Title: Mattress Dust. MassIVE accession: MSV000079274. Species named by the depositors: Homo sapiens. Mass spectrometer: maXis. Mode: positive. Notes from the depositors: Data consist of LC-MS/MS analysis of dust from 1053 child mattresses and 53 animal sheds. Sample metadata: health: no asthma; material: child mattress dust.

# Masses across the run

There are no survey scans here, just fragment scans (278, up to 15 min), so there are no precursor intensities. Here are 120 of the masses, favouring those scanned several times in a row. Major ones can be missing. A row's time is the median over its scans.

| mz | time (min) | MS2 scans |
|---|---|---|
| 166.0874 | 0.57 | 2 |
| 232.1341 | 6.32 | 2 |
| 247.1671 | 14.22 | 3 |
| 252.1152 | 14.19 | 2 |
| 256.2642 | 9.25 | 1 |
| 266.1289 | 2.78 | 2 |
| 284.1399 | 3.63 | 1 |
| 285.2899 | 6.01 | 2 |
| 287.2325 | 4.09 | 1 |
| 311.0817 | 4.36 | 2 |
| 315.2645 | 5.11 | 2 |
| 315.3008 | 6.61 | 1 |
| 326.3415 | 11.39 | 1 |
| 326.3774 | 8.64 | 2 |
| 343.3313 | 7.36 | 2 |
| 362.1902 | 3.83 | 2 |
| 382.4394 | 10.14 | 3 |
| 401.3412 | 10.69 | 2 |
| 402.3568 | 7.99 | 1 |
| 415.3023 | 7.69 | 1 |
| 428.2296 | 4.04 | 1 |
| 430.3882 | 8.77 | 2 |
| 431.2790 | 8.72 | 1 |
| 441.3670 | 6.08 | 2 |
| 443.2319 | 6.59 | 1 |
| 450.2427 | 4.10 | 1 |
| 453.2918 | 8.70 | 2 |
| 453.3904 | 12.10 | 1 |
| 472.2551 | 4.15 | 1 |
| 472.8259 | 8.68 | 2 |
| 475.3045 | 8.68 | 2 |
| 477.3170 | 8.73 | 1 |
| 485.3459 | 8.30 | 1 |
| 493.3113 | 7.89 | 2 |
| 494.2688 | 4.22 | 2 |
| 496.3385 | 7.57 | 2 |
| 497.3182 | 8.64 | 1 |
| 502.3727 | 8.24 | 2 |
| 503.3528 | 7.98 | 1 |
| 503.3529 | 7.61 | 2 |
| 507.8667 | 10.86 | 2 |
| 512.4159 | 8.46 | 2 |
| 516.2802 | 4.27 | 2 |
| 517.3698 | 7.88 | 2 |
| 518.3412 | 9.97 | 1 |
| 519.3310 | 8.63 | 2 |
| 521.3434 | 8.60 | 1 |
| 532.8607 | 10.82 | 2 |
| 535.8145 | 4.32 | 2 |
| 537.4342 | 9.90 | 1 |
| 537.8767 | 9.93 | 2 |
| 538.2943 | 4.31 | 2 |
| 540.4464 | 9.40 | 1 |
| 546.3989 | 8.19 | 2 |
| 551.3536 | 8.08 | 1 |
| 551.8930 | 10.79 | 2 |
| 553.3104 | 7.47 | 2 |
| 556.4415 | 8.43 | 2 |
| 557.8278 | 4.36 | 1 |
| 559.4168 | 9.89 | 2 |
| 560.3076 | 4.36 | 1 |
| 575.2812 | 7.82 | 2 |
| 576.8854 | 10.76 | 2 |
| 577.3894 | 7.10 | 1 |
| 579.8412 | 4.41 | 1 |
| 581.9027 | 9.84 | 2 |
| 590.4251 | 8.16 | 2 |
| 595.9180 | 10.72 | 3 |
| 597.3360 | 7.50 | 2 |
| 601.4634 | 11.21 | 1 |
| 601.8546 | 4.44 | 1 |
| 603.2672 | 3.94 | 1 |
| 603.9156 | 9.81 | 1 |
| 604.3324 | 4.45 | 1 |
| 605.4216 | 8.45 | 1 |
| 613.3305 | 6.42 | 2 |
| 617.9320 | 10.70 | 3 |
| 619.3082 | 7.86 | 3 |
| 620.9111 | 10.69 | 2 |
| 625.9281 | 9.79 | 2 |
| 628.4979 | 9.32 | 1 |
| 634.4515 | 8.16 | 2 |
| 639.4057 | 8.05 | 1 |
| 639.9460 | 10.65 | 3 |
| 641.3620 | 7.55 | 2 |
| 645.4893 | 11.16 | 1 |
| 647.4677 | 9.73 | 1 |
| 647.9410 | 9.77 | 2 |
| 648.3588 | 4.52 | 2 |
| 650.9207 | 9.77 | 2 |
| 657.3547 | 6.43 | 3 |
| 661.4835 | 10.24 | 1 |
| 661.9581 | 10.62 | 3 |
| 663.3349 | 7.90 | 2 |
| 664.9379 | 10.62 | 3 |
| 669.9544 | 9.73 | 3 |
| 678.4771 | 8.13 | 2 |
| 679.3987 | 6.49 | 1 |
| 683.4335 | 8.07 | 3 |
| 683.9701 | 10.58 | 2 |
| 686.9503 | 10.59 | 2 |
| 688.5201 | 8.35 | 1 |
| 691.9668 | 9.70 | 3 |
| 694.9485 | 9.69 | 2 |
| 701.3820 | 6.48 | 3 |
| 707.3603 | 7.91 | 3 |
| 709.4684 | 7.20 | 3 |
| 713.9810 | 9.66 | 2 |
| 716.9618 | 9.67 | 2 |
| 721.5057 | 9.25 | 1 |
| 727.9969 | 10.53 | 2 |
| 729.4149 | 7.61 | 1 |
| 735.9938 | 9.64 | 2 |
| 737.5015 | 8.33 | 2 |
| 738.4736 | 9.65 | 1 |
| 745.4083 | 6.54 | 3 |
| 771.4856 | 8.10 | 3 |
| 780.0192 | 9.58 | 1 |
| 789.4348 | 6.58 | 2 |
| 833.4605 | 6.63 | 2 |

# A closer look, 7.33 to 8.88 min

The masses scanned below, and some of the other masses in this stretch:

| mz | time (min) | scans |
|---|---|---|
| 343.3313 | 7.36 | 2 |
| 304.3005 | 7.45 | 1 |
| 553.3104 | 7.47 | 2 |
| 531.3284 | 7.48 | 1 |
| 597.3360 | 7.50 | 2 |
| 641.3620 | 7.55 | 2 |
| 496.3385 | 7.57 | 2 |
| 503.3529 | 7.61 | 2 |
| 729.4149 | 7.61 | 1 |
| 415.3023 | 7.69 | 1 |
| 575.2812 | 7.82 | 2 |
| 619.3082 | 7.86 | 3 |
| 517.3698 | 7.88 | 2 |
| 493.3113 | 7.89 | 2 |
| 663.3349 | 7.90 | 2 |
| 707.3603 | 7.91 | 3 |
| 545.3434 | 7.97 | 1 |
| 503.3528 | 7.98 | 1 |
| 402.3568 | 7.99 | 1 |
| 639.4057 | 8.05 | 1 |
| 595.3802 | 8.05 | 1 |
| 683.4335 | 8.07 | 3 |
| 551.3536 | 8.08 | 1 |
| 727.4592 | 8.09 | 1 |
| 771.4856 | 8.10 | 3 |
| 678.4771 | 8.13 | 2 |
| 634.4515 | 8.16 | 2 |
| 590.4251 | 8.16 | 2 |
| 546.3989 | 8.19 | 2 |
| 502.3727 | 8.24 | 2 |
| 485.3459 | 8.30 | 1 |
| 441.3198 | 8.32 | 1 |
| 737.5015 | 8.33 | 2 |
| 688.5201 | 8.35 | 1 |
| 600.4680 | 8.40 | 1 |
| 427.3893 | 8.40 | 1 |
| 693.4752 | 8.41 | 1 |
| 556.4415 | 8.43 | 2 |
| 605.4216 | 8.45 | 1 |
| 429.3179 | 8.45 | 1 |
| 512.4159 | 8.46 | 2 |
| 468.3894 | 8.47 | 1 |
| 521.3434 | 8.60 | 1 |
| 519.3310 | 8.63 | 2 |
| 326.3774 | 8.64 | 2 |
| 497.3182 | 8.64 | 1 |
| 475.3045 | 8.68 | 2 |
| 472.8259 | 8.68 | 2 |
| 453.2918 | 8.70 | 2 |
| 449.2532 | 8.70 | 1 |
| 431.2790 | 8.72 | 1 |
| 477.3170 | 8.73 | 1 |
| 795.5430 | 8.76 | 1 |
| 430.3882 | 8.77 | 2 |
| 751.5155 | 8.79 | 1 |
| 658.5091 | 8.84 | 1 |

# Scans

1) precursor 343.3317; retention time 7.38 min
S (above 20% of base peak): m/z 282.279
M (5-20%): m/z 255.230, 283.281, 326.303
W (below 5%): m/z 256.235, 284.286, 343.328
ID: Ion C20H43N2O2+, likely [M+H]+ of C20H42N2O2; structure open. Confidence 0.99.

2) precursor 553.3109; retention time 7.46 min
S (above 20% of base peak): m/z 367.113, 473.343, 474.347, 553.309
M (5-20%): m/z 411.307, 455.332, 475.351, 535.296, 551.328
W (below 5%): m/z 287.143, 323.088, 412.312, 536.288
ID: Ion C24H51NaO10P+, likely [M+Na]+ of C24H51O10P; structure open. Confidence 0.80.
Ranked candidates for C24H51O10P [M+Na]+: CCCCCCCCCCCCOCCOCCOCCOCCOCCOCCOP(=O)(O)O (in silico): 16%; not listed: 84%

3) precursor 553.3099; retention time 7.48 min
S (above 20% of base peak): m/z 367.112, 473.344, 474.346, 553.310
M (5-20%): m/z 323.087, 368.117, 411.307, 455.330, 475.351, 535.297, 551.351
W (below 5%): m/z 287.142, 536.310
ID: Ion C24H51NaO10P+, likely [M+Na]+ of C24H51O10P; structure open. Confidence 0.80.
Ranked candidates for C24H51O10P [M+Na]+: CCCCCCCCCCCCOCCOCCOCCOCCOCCOCCOP(=O)(O)O (in silico): 16%; not listed: 84%

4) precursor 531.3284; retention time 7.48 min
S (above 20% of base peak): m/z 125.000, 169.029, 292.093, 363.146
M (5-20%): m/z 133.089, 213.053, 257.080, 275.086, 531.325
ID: Comes out with scan 2, and the two masses fit one molecule, C24H51O10P, as [M+Na]+ there and [M+H]+ here. So this ion is probably C24H52O10P+.
Ranked candidates for C24H51O10P [M+H]+: CCCCCCCCCCCCOCCOCCOCCOCCOCCOCCOP(=O)(O)O (in silico): 21%; not listed: 79%

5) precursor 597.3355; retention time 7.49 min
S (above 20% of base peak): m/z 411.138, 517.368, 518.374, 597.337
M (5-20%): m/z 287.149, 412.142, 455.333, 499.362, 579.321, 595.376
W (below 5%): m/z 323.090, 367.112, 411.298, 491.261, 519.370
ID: Candidate ion formulas, none certain: C35H50O6P+ 0.73; C27H54N2O8PS+ 0.08. Top candidate: [M+H]+ of C35H49O6P. Assuming C35H50O6P+: fragments: 579.321 C35H48O5P+, 517.368 C35H49O3+, 499.362 C35H47O2+, 411.138 C23H24O5P+. Losses from the precursor: H2O to 579.321, HPO3 to 517.368.

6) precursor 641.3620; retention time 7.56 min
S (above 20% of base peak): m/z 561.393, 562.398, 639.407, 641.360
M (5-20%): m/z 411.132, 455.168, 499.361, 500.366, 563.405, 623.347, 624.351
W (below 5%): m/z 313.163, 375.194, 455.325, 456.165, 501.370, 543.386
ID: Losses from the precursor: H2O to 623.347, HPO3 to 561.393.

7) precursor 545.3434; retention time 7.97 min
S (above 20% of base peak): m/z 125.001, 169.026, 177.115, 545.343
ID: [M+H]+ of C25H53O10P; a weak lead is CC(C)CCCCCCCCCCOCCOCCOCCOCCOCCOCCOP(=O)(O)O or something close to it. Confidence 0.52.

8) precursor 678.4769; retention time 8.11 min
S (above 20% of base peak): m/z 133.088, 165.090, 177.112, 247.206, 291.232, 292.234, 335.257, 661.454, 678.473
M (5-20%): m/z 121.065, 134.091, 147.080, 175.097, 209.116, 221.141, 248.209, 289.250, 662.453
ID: Fragment formulas: 661.454 C35H65O11+, 291.232 C19H31O2+, 247.206 C17H27O+. [M+NH4]+ of C35H64O11; a weak lead is CCCCCCCCCc1ccc(OCCOCCOCCOCCOCCOCCOCCOCCOCCOCCO)cc1 or something close to it. Confidence 0.50.
Ranked candidates for C35H64O11 [M+NH4]+: CCCCCCCCCc1ccc(OCCOCCOCCOCCOCCOCCOCCOCCOCCOCCO)cc1: 27%; CCCCCCC(C)(C)c1ccc(OCCOCCOCCOCCOCCOCCOCCOCCOCCOCCO)cc1: 16%; CC(C)CC(C)CC(C)c1ccc(OCCOCCOCCOCCOCCOCCOCCOCCOCCOCCO)cc1: 4%; not listed: 53%

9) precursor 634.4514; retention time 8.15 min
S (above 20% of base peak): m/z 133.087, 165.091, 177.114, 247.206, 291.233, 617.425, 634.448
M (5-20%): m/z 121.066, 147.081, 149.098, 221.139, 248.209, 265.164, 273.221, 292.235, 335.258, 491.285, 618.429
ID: Tentatively Nonoxynol-9, CCCCCCCCCc1ccc(OCCOCCOCCOCCOCCOCCOCCOCCOCCO)cc1 (C33H60O10, [M+NH4]+). Confidence 0.53. Class: Phenol ethers.
Ranked candidates for C33H60O10 [M+NH4]+: Nonoxynol-9, CCCCCCCCCc1ccc(OCCOCCOCCOCCOCCOCCOCCOCCOCCO)cc1: 53%; CCC(C)CCC(CC)c1ccc(OCCOCCOCCOCCOCCOCCOCCOCCOCCO)cc1: 7%; CCC(C)CC(C)(CC)c1ccc(OCCOCCOCCOCCOCCOCCOCCOCCOCCO)cc1: 6%; CCCCCCC(C)(C)c1ccc(OCCOCCOCCOCCOCCOCCOCCOCCOCCO)cc1: 5%; not listed: 29%

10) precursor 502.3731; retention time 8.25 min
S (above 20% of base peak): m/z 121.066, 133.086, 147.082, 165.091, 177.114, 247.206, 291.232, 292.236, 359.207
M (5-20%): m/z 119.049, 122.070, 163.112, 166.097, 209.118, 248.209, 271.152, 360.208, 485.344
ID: Assigned ions: 359.207 C18H31O7+, 247.206 C17H27O+, 209.118 C12H17O3+, 165.091 C10H13O2+, 147.082 C10H11O+, 121.066 C8H9O+. [M+NH4]+ of C27H48O7; a weak lead is CCCCCCCCCc1ccc(OCCOCCOCCOCCOCCOCCO)cc1 or something close to it. Confidence 0.51. Class: Benzene and substituted derivatives.
Ranked candidates for C27H48O7 [M+NH4]+: CCCCCCCCCc1ccc(OCCOCCOCCOCCOCCOCCO)cc1: 37%; CCCCCCC(C)(C)c1ccc(OCCOCCOCCOCCOCCOCCO)cc1: 29%; CCC(C)CCC(CC)c1ccc(OCCOCCOCCOCCOCCOCCO)cc1: 4%; not listed: 30%

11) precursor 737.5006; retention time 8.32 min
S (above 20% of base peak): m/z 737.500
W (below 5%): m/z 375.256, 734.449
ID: Composition C36H74NaO13+; not identified further. This ion alone may not settle the call.

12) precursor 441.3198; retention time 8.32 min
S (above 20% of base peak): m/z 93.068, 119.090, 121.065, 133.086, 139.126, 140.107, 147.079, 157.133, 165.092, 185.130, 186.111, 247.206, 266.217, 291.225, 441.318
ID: Best ion formula, uncertain: C25H45O6+. A better scan would help confirm this. Much of the strong signal is not assigned to this ion.

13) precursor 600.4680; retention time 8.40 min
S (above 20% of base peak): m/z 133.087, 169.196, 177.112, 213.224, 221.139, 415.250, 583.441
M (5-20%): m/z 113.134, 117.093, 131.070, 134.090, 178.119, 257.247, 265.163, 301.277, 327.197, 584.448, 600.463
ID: Fragments: 583.441 C30H63O10+, 213.224 C14H29O+, 169.196 C12H25+. [M+NH4]+ of C30H62O10; a weak lead is Polidocanol, CCCCCCCCCCCCOCCOCCOCCOCCOCCOCCOCCOCCOCCO or something close to it. Confidence 0.58. Class: Organooxygen compounds.

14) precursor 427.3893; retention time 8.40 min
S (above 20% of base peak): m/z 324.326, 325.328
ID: [M+H]+ of C25H50N2O3; a weak lead is carboxymethyl-dimethyl-[3-(octadecanoylamino)propyl]azanium, CCCCCCCCCCCCCCCCCC(=O)NCCC[N+](C)(C)CC(=O)[O-] or something close to it. Confidence 0.69.

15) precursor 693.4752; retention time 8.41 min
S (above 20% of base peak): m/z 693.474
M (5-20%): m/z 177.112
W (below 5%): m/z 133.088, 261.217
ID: Ion C34H70NaO12+, likely [M+Na]+ of C34H70O12; structure open. Confidence 0.82. Class: Organooxygen compounds. This ion alone may not settle the call.

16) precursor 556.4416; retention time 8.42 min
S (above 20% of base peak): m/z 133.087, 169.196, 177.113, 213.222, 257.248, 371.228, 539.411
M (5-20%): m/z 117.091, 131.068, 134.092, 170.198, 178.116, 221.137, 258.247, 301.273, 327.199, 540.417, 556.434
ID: Assigned product ions: 539.411 C28H59O9+, 371.228 C16H35O9+, 257.248 C16H33O2+, 213.222 C14H29O+, 169.196 C12H25+, 117.091 C6H13O2+. [M+NH4]+ of C28H58O9; a weak lead is Octaethylene glycol monododecyl ether, CCCCCCCCCCCCOCCOCCOCCOCCOCCOCCOCCOCCO or something close to it. Confidence 0.59. Class: Organooxygen compounds.

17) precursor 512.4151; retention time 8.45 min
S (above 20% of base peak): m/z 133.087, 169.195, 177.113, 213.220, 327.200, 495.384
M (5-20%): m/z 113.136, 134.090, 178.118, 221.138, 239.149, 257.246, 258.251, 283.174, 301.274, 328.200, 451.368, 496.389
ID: [M+NH4]+ of C26H54O8; a weak lead is Dodecylheptaglycol, CCCCCCCCCCCCOCCOCCOCCOCCOCCOCCOCCO or something close to it. Confidence 0.64. Class: Organooxygen compounds.

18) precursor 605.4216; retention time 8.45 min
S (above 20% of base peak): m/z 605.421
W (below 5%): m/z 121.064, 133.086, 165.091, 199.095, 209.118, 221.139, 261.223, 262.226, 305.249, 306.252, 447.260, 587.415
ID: Appears at about the same time as scan 13, and the two masses fit one molecule, C30H62O10, as [M+NH4]+ there and [M+Na]+ here. [M+Na]+ of C30H62O10; a weak lead is Polidocanol, CCCCCCCCCCCCOCCOCCOCCOCCOCCOCCOCCOCCOCCO or something close to it. Confidence 0.66. Class: Organooxygen compounds. This ion alone may not settle the call.

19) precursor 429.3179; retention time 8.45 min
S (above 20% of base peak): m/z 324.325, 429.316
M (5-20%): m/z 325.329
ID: Best ion formula, uncertain: C22H46NaO6+. This ion alone may not settle the call.

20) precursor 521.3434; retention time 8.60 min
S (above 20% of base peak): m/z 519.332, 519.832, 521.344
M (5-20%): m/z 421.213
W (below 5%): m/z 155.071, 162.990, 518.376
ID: Ion C28H50NaO7+, likely [M+Na]+ of C28H50O7; structure open.

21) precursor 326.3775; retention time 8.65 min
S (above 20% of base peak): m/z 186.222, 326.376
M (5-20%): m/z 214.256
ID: [M]+ of C22H48N; a weak lead is Didecyl-dimethylammonium, CCCCCCCCCC[N+](C)(C)CCCCCCCCCC or something close to it. Confidence 0.63. Class: Organonitrogen compounds. A better scan would help confirm this.

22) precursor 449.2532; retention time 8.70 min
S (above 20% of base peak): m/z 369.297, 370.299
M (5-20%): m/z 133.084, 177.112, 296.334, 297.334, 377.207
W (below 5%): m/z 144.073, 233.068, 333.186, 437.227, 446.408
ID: [M+Na]+ of C20H42O7S; probably 2-[2-(2-tetradecoxyethoxy)ethoxy]ethyl hydrogen sulfate, CCCCCCCCCCCCCCOCCOCCOCCOS(=O)(=O)O or a near isomer. Confidence 0.76. Class: Organic sulfuric acids and derivatives.

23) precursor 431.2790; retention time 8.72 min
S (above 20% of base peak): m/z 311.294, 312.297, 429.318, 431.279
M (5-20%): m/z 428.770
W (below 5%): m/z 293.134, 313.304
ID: Composition C26H39O5+; not identified further. A better scan would help confirm this.

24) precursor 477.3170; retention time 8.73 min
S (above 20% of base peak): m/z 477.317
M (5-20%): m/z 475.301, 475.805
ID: Best ion formula, uncertain: C26H46NaO6+.

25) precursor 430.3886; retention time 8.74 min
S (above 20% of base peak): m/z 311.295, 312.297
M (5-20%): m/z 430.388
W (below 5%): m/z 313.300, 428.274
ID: [M]+ of C25H52NO4; a weak lead is bis(2-hydroxyethyl)-methyl-(2-octadecanoyloxyethyl)azanium, CCCCCCCCCCCCCCCCCC(=O)OCC[N+](C)(CCO)CCO or something close to it. Confidence 0.62.

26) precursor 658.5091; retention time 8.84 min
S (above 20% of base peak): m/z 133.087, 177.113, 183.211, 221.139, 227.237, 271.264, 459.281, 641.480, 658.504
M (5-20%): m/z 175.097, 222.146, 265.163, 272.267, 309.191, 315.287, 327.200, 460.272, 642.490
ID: [M+NH4]+ of C33H68O11; a weak lead is C13-Alcohol-10-ethoxylate, CCCCCCCCCCCCCOCCOCCOCCOCCOCCOCCOCCOCCOCCOCCO or something close to it. Confidence 0.52. Class: Organooxygen compounds.
Ranked candidates for C33H68O11 [M+NH4]+: C13-Alcohol-10-ethoxylate, CCCCCCCCCCCCCOCCOCCOCCOCCOCCOCCOCCOCCOCCOCCO: 41%; CC(C)CCCCCCCCCCOCCOCCOCCOCCOCCOCCOCCOCCOCCOCCO: 4%; not listed: 55%

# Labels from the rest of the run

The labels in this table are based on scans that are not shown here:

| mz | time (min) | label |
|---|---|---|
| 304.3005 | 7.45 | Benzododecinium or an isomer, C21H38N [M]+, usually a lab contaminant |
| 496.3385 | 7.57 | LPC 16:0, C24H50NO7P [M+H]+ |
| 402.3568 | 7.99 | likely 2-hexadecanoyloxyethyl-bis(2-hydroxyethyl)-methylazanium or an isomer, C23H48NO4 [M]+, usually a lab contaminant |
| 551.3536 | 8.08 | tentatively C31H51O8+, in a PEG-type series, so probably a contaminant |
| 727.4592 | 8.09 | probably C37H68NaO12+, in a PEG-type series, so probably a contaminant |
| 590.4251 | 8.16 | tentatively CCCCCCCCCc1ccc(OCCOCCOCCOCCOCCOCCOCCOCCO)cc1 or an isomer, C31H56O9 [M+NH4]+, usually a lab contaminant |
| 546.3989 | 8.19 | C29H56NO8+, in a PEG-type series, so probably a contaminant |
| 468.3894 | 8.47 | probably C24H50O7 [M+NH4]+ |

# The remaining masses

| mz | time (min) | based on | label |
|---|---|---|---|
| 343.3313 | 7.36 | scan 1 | probably C20H42N2O2 [M+H]+ |
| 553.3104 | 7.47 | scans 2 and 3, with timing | probably [M+Na]+ of the molecule that gives 531.3284 (C24H51O10P) |
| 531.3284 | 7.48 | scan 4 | probably C24H51O10P [M+H]+ |
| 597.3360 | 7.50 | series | probably a PEG-type polymer or detergent, one of a series with steps of C2H4O |
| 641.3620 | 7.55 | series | probably a PEG-type polymer or detergent, one of a series with steps of C2H4O |
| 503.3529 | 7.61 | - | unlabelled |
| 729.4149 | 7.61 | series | probably a PEG-type polymer or detergent, one of a series with steps of C2H4O |
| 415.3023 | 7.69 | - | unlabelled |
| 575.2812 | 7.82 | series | probably a PEG-type polymer or detergent, one of a series with steps of C2H4O |
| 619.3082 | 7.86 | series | probably a PEG-type polymer or detergent, one of a series with steps of C2H4O |
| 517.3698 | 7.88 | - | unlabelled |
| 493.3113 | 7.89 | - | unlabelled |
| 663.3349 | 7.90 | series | probably a PEG-type polymer or detergent, one of a series with steps of C2H4O |
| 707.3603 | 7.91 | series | probably a PEG-type polymer or detergent, one of a series with steps of C2H4O |
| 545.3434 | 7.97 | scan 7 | tentatively CC(C)CCCCCCCCCCOCCOCCOCCOCCOCCOCCOP(=O)(O)O or an isomer, C25H53O10P [M+H]+, usually a lab contaminant |
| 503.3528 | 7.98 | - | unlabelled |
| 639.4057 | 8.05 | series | probably a PEG-type polymer or detergent, one of a series with steps of C2H4O |
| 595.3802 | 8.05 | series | probably a PEG-type polymer or detergent, one of a series with steps of C2H4O |
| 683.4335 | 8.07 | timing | probably [M+Na]+ of the molecule that gives 678.4771 (C35H64O11), usually a lab contaminant |
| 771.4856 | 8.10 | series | probably a PEG-type polymer or detergent, one of a series with steps of C2H4O |
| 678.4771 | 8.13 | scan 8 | tentatively CCCCCCCCCc1ccc(OCCOCCOCCOCCOCCOCCOCCOCCOCCOCCO)cc1 or an isomer, C35H64O11 [M+NH4]+, usually a lab contaminant |
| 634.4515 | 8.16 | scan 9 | tentatively Nonoxynol-9, C33H60O10 [M+NH4]+, usually a lab contaminant |
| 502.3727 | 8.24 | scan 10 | tentatively CCCCCCCCCc1ccc(OCCOCCOCCOCCOCCOCCO)cc1 or an isomer, C27H48O7 [M+NH4]+, usually a lab contaminant |
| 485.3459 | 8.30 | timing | probably [M+H]+ of the molecule that gives 502.3727 (tentatively CCCCCCCCCc1ccc(OCCOCCOCCOCCOCCOCCO)cc1 or an isomer), usually a lab contaminant |
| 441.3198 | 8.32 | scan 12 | tentatively C25H45O6+ (the spectrum may be mixed) |
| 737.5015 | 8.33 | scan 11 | probably C36H74NaO13+ |
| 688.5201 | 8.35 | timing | probably [M+NH4]+ of the molecule that gives 693.4752 (C34H70O12) |
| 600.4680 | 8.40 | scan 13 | tentatively Polidocanol or an isomer, C30H62O10 [M+NH4]+, usually a lab contaminant |
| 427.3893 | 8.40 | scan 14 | tentatively carboxymethyl-dimethyl-[3-(octadecanoylamino)propyl]azanium or an isomer, C25H50N2O3 [M+H]+, usually a lab contaminant |
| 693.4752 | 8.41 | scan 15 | probably C34H70O12 [M+Na]+ |
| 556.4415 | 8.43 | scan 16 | tentatively Octaethylene glycol monododecyl ether or an isomer, C28H58O9 [M+NH4]+, usually a lab contaminant |
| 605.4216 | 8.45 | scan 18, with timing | probably [M+Na]+ of the molecule that gives 600.4680 (tentatively Polidocanol or an isomer), usually a lab contaminant |
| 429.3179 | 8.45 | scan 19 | tentatively C22H46NaO6+ |
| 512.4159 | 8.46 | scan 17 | tentatively Dodecylheptaglycol or an isomer, C26H54O8 [M+NH4]+, usually a lab contaminant |
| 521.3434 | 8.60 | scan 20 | probably C28H50O7 [M+Na]+ |
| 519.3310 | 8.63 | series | probably a PEG-type polymer or detergent, one of a series with steps of C2H4O |
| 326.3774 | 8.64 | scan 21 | tentatively Didecyl-dimethylammonium or an isomer, C22H48N [M]+, usually a lab contaminant |
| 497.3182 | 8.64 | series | probably a PEG-type polymer or detergent, one of a series with steps of C2H4O |
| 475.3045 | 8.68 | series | probably a PEG-type polymer or detergent, one of a series with steps of C2H4O |
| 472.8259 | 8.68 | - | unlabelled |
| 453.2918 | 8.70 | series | probably a PEG-type polymer or detergent, one of a series with steps of C2H4O |
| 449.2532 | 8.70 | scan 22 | likely 2-[2-(2-tetradecoxyethoxy)ethoxy]ethyl hydrogen sulfate or an isomer, C20H42O7S [M+Na]+, usually a lab contaminant |
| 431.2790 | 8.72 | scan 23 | probably C26H39O5+, in a PEG-type series, so probably a contaminant |
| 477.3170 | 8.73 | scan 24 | tentatively C26H46NaO6+ |
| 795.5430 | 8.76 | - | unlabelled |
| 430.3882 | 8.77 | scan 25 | tentatively bis(2-hydroxyethyl)-methyl-(2-octadecanoyloxyethyl)azanium or an isomer, C25H52NO4 [M]+, usually a lab contaminant |
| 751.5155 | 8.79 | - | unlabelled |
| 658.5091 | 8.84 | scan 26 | tentatively C13-Alcohol-10-ethoxylate or an isomer, C33H68O11 [M+NH4]+, usually a lab contaminant |

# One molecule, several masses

- At 7.48 min, 2 masses probably come from one molecule, C24H51O10P: 531.3284 [M+H]+ and 553.3104 [M+Na]+.
- At 8.13 min, 2 masses probably come from one molecule, tentatively CCCCCCCCCc1ccc(OCCOCCOCCOCCOCCOCCOCCOCCOCCOCCO)cc1 or an isomer (C35H64O11), usually a lab contaminant: 678.4771 [M+NH4]+ and 683.4335 [M+Na]+.
- At 8.24 min, 2 masses probably come from one molecule, tentatively CCCCCCCCCc1ccc(OCCOCCOCCOCCOCCOCCO)cc1 or an isomer (C27H48O7), usually a lab contaminant: 502.3727 [M+NH4]+ and 485.3459 [M+H]+.
- At 8.40 min, 2 masses probably come from one molecule, tentatively Polidocanol or an isomer (C30H62O10), usually a lab contaminant: 600.4680 [M+NH4]+ and 605.4216 [M+Na]+.
- At 8.41 min, 2 masses probably come from one molecule, C34H70O12: 693.4752 [M+Na]+ and 688.5201 [M+NH4]+.